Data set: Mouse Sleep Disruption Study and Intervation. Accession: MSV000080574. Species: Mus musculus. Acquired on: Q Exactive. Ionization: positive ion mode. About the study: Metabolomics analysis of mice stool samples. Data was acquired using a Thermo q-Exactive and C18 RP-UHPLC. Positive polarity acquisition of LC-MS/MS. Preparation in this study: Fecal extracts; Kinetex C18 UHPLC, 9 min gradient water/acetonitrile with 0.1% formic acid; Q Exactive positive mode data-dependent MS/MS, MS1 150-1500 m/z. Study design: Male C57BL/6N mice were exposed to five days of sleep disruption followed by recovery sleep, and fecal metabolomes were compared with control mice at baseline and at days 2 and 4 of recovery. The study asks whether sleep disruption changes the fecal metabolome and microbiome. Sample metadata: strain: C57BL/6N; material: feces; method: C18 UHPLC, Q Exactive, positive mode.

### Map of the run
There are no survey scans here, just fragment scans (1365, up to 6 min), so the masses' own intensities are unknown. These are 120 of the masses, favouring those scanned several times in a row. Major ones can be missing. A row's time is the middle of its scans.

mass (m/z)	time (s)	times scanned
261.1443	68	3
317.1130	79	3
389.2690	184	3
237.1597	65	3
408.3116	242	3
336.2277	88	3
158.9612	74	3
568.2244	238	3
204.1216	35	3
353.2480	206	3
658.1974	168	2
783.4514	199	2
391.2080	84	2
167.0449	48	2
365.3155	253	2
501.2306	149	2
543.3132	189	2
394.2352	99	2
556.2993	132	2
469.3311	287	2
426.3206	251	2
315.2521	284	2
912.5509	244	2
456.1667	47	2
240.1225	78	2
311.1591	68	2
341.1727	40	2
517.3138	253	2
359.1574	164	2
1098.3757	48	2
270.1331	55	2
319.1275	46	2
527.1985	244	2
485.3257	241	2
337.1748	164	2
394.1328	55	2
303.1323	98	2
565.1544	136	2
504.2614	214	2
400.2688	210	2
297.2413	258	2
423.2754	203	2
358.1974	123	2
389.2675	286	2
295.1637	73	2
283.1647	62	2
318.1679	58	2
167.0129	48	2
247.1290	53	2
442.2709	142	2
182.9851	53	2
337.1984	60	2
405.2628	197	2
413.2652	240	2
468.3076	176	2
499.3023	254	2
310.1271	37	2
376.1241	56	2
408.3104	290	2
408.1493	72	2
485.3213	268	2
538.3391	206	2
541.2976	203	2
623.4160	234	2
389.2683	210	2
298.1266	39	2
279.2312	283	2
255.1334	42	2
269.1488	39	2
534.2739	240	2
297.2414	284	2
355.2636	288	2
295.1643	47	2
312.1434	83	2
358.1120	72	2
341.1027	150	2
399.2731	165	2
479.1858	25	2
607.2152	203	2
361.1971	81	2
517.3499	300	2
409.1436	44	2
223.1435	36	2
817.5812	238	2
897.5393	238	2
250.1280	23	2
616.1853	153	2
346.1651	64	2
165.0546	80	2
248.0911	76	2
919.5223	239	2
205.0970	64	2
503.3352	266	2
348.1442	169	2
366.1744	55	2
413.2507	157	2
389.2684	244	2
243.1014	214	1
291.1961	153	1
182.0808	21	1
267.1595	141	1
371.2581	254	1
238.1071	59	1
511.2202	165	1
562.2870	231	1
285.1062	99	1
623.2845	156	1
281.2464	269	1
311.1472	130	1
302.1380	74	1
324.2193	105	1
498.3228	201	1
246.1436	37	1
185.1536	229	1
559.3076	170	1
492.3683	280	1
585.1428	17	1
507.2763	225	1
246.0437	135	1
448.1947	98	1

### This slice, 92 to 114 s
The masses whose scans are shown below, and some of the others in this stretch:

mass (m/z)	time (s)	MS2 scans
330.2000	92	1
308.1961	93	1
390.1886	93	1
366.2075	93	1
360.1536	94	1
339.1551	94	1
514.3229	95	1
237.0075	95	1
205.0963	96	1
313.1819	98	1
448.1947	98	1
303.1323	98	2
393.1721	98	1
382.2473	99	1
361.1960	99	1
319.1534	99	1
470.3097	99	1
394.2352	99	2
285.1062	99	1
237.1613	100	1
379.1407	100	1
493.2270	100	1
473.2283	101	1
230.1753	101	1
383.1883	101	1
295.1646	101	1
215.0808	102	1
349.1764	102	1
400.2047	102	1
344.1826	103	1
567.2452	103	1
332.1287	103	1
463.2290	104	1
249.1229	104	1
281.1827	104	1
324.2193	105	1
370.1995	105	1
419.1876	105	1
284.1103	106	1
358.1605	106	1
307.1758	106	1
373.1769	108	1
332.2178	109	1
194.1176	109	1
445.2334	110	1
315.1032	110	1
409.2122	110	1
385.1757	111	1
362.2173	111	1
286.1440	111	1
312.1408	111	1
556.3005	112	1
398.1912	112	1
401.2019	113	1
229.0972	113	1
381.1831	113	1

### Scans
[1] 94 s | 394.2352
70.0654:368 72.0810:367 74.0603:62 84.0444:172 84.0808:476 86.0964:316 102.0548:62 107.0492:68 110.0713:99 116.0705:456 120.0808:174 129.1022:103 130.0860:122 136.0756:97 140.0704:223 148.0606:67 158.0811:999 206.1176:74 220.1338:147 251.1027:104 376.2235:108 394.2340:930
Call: Neutral losses: H2O to 376.2235. Small ions: 120.0808 C8H10N+, 116.0705 C5H10NO2+, 102.0548 C4H8NO2+, 86.0964 C5H12N+, 84.0808 C5H10N+, 84.0444 C4H6NO+, 74.0603 C3H8NO+, 72.0810 C4H10N+, 70.0654 C4H8N+. Candidate ion formulas, none certain: C20H32N3O5+, score 0.14. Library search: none.

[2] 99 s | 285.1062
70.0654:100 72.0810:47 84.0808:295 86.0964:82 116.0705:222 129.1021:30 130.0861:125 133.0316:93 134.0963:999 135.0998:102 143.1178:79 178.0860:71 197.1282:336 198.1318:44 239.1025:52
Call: Candidate ion formulas, none certain: C12H17N2O6+, score 0.51. If right, neutral C12H16N2O6, [M+H]+. If C12H17N2O6+: fragment formulas: 239.1025 C11H15N2O4+, 197.1282 C10H17N2O2+, 178.0860 C10H12NO2+, 134.0963 C9H12N+, 130.0861 C6H12NO2+, 116.0705 C5H10NO2+, 86.0964 C5H12N+, 84.0808 C5H10N+, 72.0810 C4H10N+, 70.0654 C4H8N+. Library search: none.

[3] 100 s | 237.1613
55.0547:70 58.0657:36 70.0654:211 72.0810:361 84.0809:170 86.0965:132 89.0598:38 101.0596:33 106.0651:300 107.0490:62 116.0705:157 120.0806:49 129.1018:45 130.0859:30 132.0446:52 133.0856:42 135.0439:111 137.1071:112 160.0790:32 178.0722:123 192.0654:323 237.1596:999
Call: Small ions: 137.1071 C8H13N2+, 120.0806 C8H10N+, 116.0705 C5H10NO2+, 106.0651 C7H8N+, 89.0598 C4H9O2+, 86.0965 C5H12N+, 84.0809 C5H10N+, 72.0810 C4H10N+, 70.0654 C4H8N+, 58.0657 C3H8N+, 55.0547 C4H7+. Formula: undetermined. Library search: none.

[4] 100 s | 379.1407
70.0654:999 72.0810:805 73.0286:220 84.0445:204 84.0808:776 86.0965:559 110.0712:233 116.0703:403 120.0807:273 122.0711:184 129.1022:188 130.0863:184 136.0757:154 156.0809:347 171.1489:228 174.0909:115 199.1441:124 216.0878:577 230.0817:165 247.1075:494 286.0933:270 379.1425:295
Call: Small ions: 156.0809 C11H10N+, 120.0807 C8H10N+, 116.0703 C5H10NO2+, 86.0965 C5H12N+, 84.0808 C5H10N+, 84.0445 C4H6NO+, 73.0286 C3H5O2+, 72.0810 C4H10N+, 70.0654 C4H8N+. Formula: undetermined. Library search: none.

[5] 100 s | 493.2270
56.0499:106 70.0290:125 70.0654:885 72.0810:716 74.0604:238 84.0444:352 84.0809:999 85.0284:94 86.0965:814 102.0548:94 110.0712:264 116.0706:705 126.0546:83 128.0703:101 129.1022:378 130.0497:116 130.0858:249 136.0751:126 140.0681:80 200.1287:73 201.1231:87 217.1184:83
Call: Best ion formula, uncertain: C21H34N4NaO8+. Another ion of the same compound would help confirm this. Confidence 0.67.
Fragment ions:
  56.0499: C3H6N+
  70.0290: C3H4NO+
  70.0654: C4H8N+
  72.0810: C4H10N+
  74.0604: C3H8NO+
  84.0444: C4H6NO+
  84.0809: C5H10N+
  85.0284: C4H5O2+
  86.0965: C5H12N+
  102.0548: C4H8NO2+
  110.0712: C5H8N3+
  116.0706: C5H10NO2+
  126.0546: C6H8NO2+
  128.0703: C6H10NO2+
  129.1022: C6H13N2O+
  130.0497: C5H8NO3+
  130.0858: C6H12NO2+
  136.0751: C8H10NO+
  140.0681: C5H11NNaO2+
  200.1287: C10H18NO3+
  201.1231: C9H17N2O3+
  217.1184: C9H17N2O4+

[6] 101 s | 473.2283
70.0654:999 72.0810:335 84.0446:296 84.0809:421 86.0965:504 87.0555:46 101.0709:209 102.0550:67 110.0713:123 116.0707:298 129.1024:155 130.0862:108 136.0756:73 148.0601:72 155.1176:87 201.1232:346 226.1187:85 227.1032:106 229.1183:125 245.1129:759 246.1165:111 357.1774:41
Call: Small ions: 129.1024 C6H13N2O+, 116.0707 C5H10NO2+, 102.0550 C4H8NO2+, 101.0709 C4H9N2O+, 86.0965 C5H12N+, 84.0809 C5H10N+, 84.0446 C4H6NO+, 72.0810 C4H10N+, 70.0654 C4H8N+. Candidate ion formulas, none certain: C25H33N2O7+, score 0.22. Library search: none.

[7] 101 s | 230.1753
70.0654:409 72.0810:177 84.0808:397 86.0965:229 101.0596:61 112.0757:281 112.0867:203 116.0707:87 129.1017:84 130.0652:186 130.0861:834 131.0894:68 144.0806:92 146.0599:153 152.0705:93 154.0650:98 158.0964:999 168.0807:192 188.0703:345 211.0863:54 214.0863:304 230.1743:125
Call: Ion C12H24NO3+, likely [M+H]+ of C12H23NO3; structure open.

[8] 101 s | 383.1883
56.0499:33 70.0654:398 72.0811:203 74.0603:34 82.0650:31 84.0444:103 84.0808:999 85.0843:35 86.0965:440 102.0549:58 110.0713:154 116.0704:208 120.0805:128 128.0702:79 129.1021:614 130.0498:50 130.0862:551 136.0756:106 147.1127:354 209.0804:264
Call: Small ions: 147.1127 C6H15N2O2+, 120.0805 C8H10N+, 116.0704 C5H10NO2+, 102.0549 C4H8NO2+, 86.0965 C5H12N+, 84.0808 C5H10N+, 84.0444 C4H6NO+, 72.0811 C4H10N+, 70.0654 C4H8N+. Formula: undetermined. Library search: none.

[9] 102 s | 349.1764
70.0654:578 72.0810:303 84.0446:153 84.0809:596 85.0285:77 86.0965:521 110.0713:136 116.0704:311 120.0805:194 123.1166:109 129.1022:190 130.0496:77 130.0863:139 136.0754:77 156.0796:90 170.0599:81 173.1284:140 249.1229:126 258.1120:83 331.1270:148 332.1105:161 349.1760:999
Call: Best ion formula, uncertain: C18H25N2O5+. Another ion of the same compound would help confirm this. Confidence 0.81.
Fragment ions:
  70.0654: C4H8N+
  72.0810: C4H10N+
  84.0446: C4H6NO+
  84.0809: C5H10N+
  85.0285: C4H5O2+
  86.0965: C5H12N+
  116.0704: C5H10NO2+
  120.0805: C8H10N+
  123.1166: C9H15+
  129.1022: C6H13N2O+
  130.0496: C5H8NO3+
  130.0863: C6H12NO2+
  136.0754: C8H10NO+
  170.0599: C11H8NO+
  173.1284: C8H17N2O2+
  249.1229: C13H17N2O3+
  258.1120: C15H16NO3+
  349.1760: C18H25N2O5+ (precursor)

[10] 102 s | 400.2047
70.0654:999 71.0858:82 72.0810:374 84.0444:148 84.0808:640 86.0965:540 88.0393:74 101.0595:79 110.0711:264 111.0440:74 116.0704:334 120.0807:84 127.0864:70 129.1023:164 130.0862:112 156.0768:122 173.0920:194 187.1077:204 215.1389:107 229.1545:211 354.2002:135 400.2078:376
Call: Best ion formula, uncertain: C18H30N3O7+. Another ion of the same compound would help confirm this. Confidence 0.84.
Fragment ions:
  70.0654: C4H8N+
  71.0858: C5H11+
  72.0810: C4H10N+
  84.0444: C4H6NO+
  84.0808: C5H10N+
  86.0965: C5H12N+
  88.0393: C3H6NO2+
  101.0595: C5H9O2+
  110.0711: C5H8N3+
  111.0440: C6H7O2+
  116.0704: C5H10NO2+
  120.0807: C8H10N+
  127.0864: C6H11N2O+
  129.1023: C6H13N2O+
  130.0862: C6H12NO2+
  156.0768: C6H10N3O2+
  173.0920: C7H13N2O3+
  187.1077: C8H15N2O3+
  215.1389: C10H19N2O3+
  229.1545: C11H21N2O3+
  354.2002: C17H28N3O5+
  400.2078: C18H30N3O7+ (precursor)

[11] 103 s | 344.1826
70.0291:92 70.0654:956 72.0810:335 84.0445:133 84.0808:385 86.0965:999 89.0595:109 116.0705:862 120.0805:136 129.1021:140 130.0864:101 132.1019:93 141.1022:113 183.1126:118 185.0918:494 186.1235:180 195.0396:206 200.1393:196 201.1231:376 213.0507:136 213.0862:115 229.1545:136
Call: Best ion formula, uncertain: C15H26N3O6+. Another ion of the same compound would help confirm this. Confidence 0.75.
Fragment ions:
  70.0291: C3H4NO+
  70.0654: C4H8N+
  72.0810: C4H10N+
  84.0445: C4H6NO+
  84.0808: C5H10N+
  86.0965: C5H12N+
  89.0595: C4H9O2+
  116.0705: C5H10NO2+
  120.0805: C8H10N+
  129.1021: C6H13N2O+
  130.0864: C6H12NO2+
  132.1019: C6H14NO2+
  141.1022: C7H13N2O+
  183.1126: C9H15N2O2+
  185.0918: C8H13N2O3+
  186.1235: C8H16N3O2+
  200.1393: C9H18N3O2+
  201.1231: C9H17N2O3+
  213.0507: C8H9N2O5+
  213.0862: C9H13N2O4+
  229.1545: C11H21N2O3+

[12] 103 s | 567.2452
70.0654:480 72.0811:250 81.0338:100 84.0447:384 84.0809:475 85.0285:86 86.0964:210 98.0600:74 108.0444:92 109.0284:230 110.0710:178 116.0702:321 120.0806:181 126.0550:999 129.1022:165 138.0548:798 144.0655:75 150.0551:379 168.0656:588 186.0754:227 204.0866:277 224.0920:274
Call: Small ions: 144.0655 C6H10NO3+, 120.0806 C8H10N+, 116.0702 C5H10NO2+, 110.0710 C5H8N3+, 86.0964 C5H12N+, 85.0285 C4H5O2+, 84.0809 C5H10N+, 84.0447 C4H6NO+, 81.0338 C5H5O+, 72.0811 C4H10N+, 70.0654 C4H8N+. Formula: undetermined. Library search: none.

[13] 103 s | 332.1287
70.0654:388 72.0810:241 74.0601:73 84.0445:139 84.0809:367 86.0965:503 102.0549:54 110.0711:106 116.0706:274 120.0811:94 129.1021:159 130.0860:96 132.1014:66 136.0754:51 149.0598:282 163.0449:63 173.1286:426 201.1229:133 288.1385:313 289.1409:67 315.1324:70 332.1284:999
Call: Neutral losses: CO2 to 288.1385. Small ions: 120.0811 C8H10N+, 116.0706 C5H10NO2+, 102.0549 C4H8NO2+, 86.0965 C5H12N+, 84.0809 C5H10N+, 84.0445 C4H6NO+, 74.0601 C3H8NO+, 72.0810 C4H10N+, 70.0654 C4H8N+. Formula: undetermined. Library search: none.

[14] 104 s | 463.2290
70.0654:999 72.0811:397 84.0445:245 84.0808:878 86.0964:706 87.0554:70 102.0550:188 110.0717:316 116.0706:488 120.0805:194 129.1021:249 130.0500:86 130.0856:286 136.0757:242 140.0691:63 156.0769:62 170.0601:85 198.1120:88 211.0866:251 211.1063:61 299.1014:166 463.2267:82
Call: Candidate ion formulas, none certain: C21H31N6O6+, score 0.75; C20H35N2O10+, score 0.11. If right, neutral C21H30N6O6, [M+H]+. If C21H31N6O6+: fragments: 299.1014 C16H15N2O4+, 211.0866 C13H11N2O+, 198.1120 C10H16NO3+, 170.0601 C11H8NO+, 156.0769 C6H10N3O2+, 136.0757 C8H10NO+, 130.0856 C6H12NO2+, 130.0500 C5H8NO3+, 129.1021 C6H13N2O+, 120.0805 C8H10N+, 116.0706 C5H10NO2+, 110.0717 C5H8N3+, 102.0550 C4H8NO2+, 87.0554 C3H7N2O+, 86.0964 C5H12N+, 84.0808 C5H10N+, 84.0445 C4H6NO+, 72.0811 C4H10N+, 70.0654 C4H8N+. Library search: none.

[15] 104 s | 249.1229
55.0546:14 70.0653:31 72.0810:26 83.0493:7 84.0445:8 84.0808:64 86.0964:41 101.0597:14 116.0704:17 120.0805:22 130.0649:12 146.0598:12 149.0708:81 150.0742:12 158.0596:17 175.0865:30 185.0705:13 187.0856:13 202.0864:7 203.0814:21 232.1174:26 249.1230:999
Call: Ion C13H17N2O3+, likely [M+H]+ of C13H16N2O3; structure open. Confidence 0.73.
Fragment ions:
  55.0546: C4H7+
  70.0653: C4H8N+
  72.0810: C4H10N+
  83.0493: C5H7O+
  84.0445: C4H6NO+
  84.0808: C5H10N+
  86.0964: C5H12N+
  101.0597: C5H9O2+
  116.0704: C5H10NO2+
  120.0805: C8H10N+
  130.0649: C9H8N+
  146.0598: C9H8NO+
  149.0708: C8H9N2O+
  158.0596: C10H8NO+
  175.0865: C10H11N2O+
  185.0705: C11H9N2O+
  187.0856: C11H11N2O+
  202.0864: C12H12NO2+
  203.0814: C11H11N2O2+
  249.1230: C13H17N2O3+ (precursor)

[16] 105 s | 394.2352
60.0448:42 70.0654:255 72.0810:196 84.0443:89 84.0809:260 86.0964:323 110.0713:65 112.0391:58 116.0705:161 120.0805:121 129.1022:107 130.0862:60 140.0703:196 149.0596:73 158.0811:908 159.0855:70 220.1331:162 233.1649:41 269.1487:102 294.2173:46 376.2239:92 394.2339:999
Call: Neutral losses: H2O to 376.2239. Small ions: 120.0805 C8H10N+, 116.0705 C5H10NO2+, 112.0391 C5H6NO2+, 86.0964 C5H12N+, 84.0809 C5H10N+, 84.0443 C4H6NO+, 72.0810 C4H10N+, 70.0654 C4H8N+. Candidate ion formulas, none certain: C20H32N3O5+, score 0.15. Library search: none.

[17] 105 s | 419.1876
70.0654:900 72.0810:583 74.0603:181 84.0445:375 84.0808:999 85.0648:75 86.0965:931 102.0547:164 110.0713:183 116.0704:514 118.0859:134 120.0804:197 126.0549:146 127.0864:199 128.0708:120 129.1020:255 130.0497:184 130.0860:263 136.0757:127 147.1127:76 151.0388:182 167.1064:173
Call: Small ions: 147.1127 C6H15N2O2+, 130.0497 C5H8NO3+, 128.0708 C6H10NO2+, 120.0804 C8H10N+, 118.0859 C5H12NO2+, 116.0704 C5H10NO2+, 102.0547 C4H8NO2+, 86.0965 C5H12N+, 84.0808 C5H10N+, 84.0445 C4H6NO+, 74.0603 C3H8NO+, 72.0810 C4H10N+, 70.0654 C4H8N+. Candidate ion formulas, none certain: C15H27N6O8+, score 0.11. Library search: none.

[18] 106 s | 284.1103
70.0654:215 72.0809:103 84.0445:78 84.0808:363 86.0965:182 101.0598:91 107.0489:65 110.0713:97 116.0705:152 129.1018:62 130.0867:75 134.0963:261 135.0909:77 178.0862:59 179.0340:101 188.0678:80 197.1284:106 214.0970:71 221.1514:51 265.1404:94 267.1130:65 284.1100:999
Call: Small ions: 135.0909 C8H11N2+, 134.0963 C9H12N+, 130.0867 C6H12NO2+, 116.0705 C5H10NO2+, 101.0598 C5H9O2+, 86.0965 C5H12N+, 84.0808 C5H10N+, 84.0445 C4H6NO+, 72.0809 C4H10N+, 70.0654 C4H8N+. Formula: undetermined. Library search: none.

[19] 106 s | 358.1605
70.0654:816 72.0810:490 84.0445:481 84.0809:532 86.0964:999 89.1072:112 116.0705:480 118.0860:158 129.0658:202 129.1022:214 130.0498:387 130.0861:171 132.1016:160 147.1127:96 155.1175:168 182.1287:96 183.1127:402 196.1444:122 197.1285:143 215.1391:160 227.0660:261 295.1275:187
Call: Best ion formula, uncertain: C15H24N3O7+. This spectrum alone may not be enough to confirm it. Confidence 0.71.
Fragment ions:
  70.0654: C4H8N+
  72.0810: C4H10N+
  84.0445: C4H6NO+
  84.0809: C5H10N+
  86.0964: C5H12N+
  89.1072: C4H13N2+
  116.0705: C5H10NO2+
  118.0860: C5H12NO2+
  129.0658: C5H9N2O2+
  129.1022: C6H13N2O+
  130.0498: C5H8NO3+
  130.0861: C6H12NO2+
  132.1016: C6H14NO2+
  147.1127: C6H15N2O2+
  155.1175: C8H15N2O+
  182.1287: C9H16N3O+
  183.1127: C9H15N2O2+
  196.1444: C10H18N3O+
  197.1285: C10H17N2O2+
  215.1391: C10H19N2O3+
  227.0660: C9H11N2O5+
  295.1275: C14H19N2O5+

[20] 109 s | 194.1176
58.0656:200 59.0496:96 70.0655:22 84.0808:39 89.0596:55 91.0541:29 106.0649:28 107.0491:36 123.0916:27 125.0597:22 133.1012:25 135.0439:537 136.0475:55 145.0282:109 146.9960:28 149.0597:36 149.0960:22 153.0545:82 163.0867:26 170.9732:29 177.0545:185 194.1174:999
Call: Best ion formula, uncertain: C11H16NO2+. Confidence 0.79.
Chance of each structure for C11H16NO2 [M]+:
  (4-carboxyphenyl)methyl-trimethylazanium, C[N+](C)(C)Cc1ccc(C(=O)O)cc1 (16%)
  something else (84%)
Fragment ions:
  58.0656: C3H8N+
  59.0496: C3H7O+
  70.0655: C4H8N+
  84.0808: C5H10N+
  91.0541: C7H7+
  106.0649: C7H8N+
  107.0491: C7H7O+
  125.0597: C7H9O2+
  133.1012: C10H13+
  135.0439: C8H7O2+
  149.0597: C9H9O2+
  149.0960: C10H13O+
  194.1174: C11H16NO2+ (precursor)

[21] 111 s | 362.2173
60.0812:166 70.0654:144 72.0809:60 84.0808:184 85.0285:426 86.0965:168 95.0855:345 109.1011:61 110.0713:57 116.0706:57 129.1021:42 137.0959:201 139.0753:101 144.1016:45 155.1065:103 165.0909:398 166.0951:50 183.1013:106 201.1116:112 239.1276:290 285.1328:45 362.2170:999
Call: Likely the lipid CAR 10:1;O3 (C17H31NO7, [M+H]+). Confidence 0.88.
Fragment ions:
  60.0812: C3H10N+
  70.0654: C4H8N+
  72.0809: C4H10N+
  84.0808: C5H10N+
  85.0285: C4H5O2+
  86.0965: C5H12N+
  95.0855: C7H11+
  109.1011: C8H13+
  116.0706: C5H10NO2+
  137.0959: C9H13O+
  139.0753: C8H11O2+
  144.1016: C7H14NO2+
  155.1065: C9H15O2+
  165.0909: C10H13O2+
  183.1013: C10H15O3+
  201.1116: C10H17O4+
  285.1328: C14H21O6+
  362.2170: C17H32NO7+ (precursor)

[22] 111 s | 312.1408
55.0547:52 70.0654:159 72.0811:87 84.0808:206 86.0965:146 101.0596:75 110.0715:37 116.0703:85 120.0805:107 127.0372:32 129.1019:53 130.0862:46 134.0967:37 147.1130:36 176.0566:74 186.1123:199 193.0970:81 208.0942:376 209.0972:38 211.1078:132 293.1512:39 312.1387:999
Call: Small ions: 134.0967 C9H12N+, 120.0805 C8H10N+, 116.0703 C5H10NO2+, 86.0965 C5H12N+, 84.0808 C5H10N+, 72.0811 C4H10N+, 70.0654 C4H8N+, 55.0547 C4H7+. Formula: undetermined. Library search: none.

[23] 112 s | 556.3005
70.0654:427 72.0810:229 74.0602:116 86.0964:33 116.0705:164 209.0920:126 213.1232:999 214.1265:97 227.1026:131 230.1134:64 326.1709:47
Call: Ion C25H42N5O9+, likely [M+H]+ of C25H41N5O9; structure open. Confidence 0.99.
Chance of each structure for C25H41N5O9 [M+H]+:
  CC(=O)NC(C(=O)NC(C(=O)NC(C(=O)N1CCCC1C(=O)N1CCCC1C(=O)O)C(C)C)C(C)O)C(C)O (in silico) (20%)
  something else (80%)
Fragment ions:
  70.0654: C4H8N+
  72.0810: C4H10N+
  74.0602: C3H8NO+
  116.0705: C5H10NO2+
  209.0920: C10H13N2O3+
  213.1232: C10H17N2O3+
  227.1026: C10H15N2O4+
  230.1134: C9H16N3O4+
  326.1709: C15H24N3O5+

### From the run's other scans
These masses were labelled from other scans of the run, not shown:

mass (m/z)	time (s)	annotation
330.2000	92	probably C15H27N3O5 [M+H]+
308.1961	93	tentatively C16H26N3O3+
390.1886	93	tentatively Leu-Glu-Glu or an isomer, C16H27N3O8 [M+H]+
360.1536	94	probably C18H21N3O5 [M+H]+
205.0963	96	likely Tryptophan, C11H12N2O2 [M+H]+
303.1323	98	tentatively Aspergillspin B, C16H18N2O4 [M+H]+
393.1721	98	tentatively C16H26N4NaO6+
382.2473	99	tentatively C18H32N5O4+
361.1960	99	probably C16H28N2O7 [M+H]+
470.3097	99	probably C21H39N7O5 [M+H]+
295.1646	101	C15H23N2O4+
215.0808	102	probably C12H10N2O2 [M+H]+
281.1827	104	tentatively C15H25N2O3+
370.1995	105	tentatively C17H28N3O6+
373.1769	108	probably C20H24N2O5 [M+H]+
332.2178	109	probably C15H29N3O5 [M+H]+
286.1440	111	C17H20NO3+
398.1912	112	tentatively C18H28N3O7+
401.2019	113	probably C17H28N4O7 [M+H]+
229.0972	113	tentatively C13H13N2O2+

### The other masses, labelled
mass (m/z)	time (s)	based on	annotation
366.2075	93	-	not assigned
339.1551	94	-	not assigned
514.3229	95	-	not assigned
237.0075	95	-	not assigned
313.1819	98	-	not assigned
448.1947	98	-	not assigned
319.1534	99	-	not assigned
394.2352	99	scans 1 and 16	not assigned
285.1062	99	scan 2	not assigned
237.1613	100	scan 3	not assigned
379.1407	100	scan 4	not assigned
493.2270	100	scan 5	tentatively C21H34N4NaO8+
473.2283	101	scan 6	not assigned
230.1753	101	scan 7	probably C12H23NO3 [M+H]+
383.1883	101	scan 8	not assigned
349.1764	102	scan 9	tentatively C18H25N2O5+
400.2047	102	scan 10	tentatively C18H30N3O7+
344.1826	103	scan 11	tentatively C15H26N3O6+
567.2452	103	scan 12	not assigned
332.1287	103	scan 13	not assigned
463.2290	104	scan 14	not assigned
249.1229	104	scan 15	probably C13H16N2O3 [M+H]+
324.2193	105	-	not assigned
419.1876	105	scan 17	not assigned
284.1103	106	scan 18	not assigned
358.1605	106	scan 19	tentatively C15H24N3O7+
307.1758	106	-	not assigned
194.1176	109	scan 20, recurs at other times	tentatively C11H16NO2+ (perhaps background, or a peak's tail)
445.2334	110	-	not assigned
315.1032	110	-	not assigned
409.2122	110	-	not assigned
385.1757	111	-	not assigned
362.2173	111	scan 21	likely CAR 10:1;O3, C17H31NO7 [M+H]+
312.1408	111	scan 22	not assigned
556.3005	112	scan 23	probably C25H41N5O9 [M+H]+
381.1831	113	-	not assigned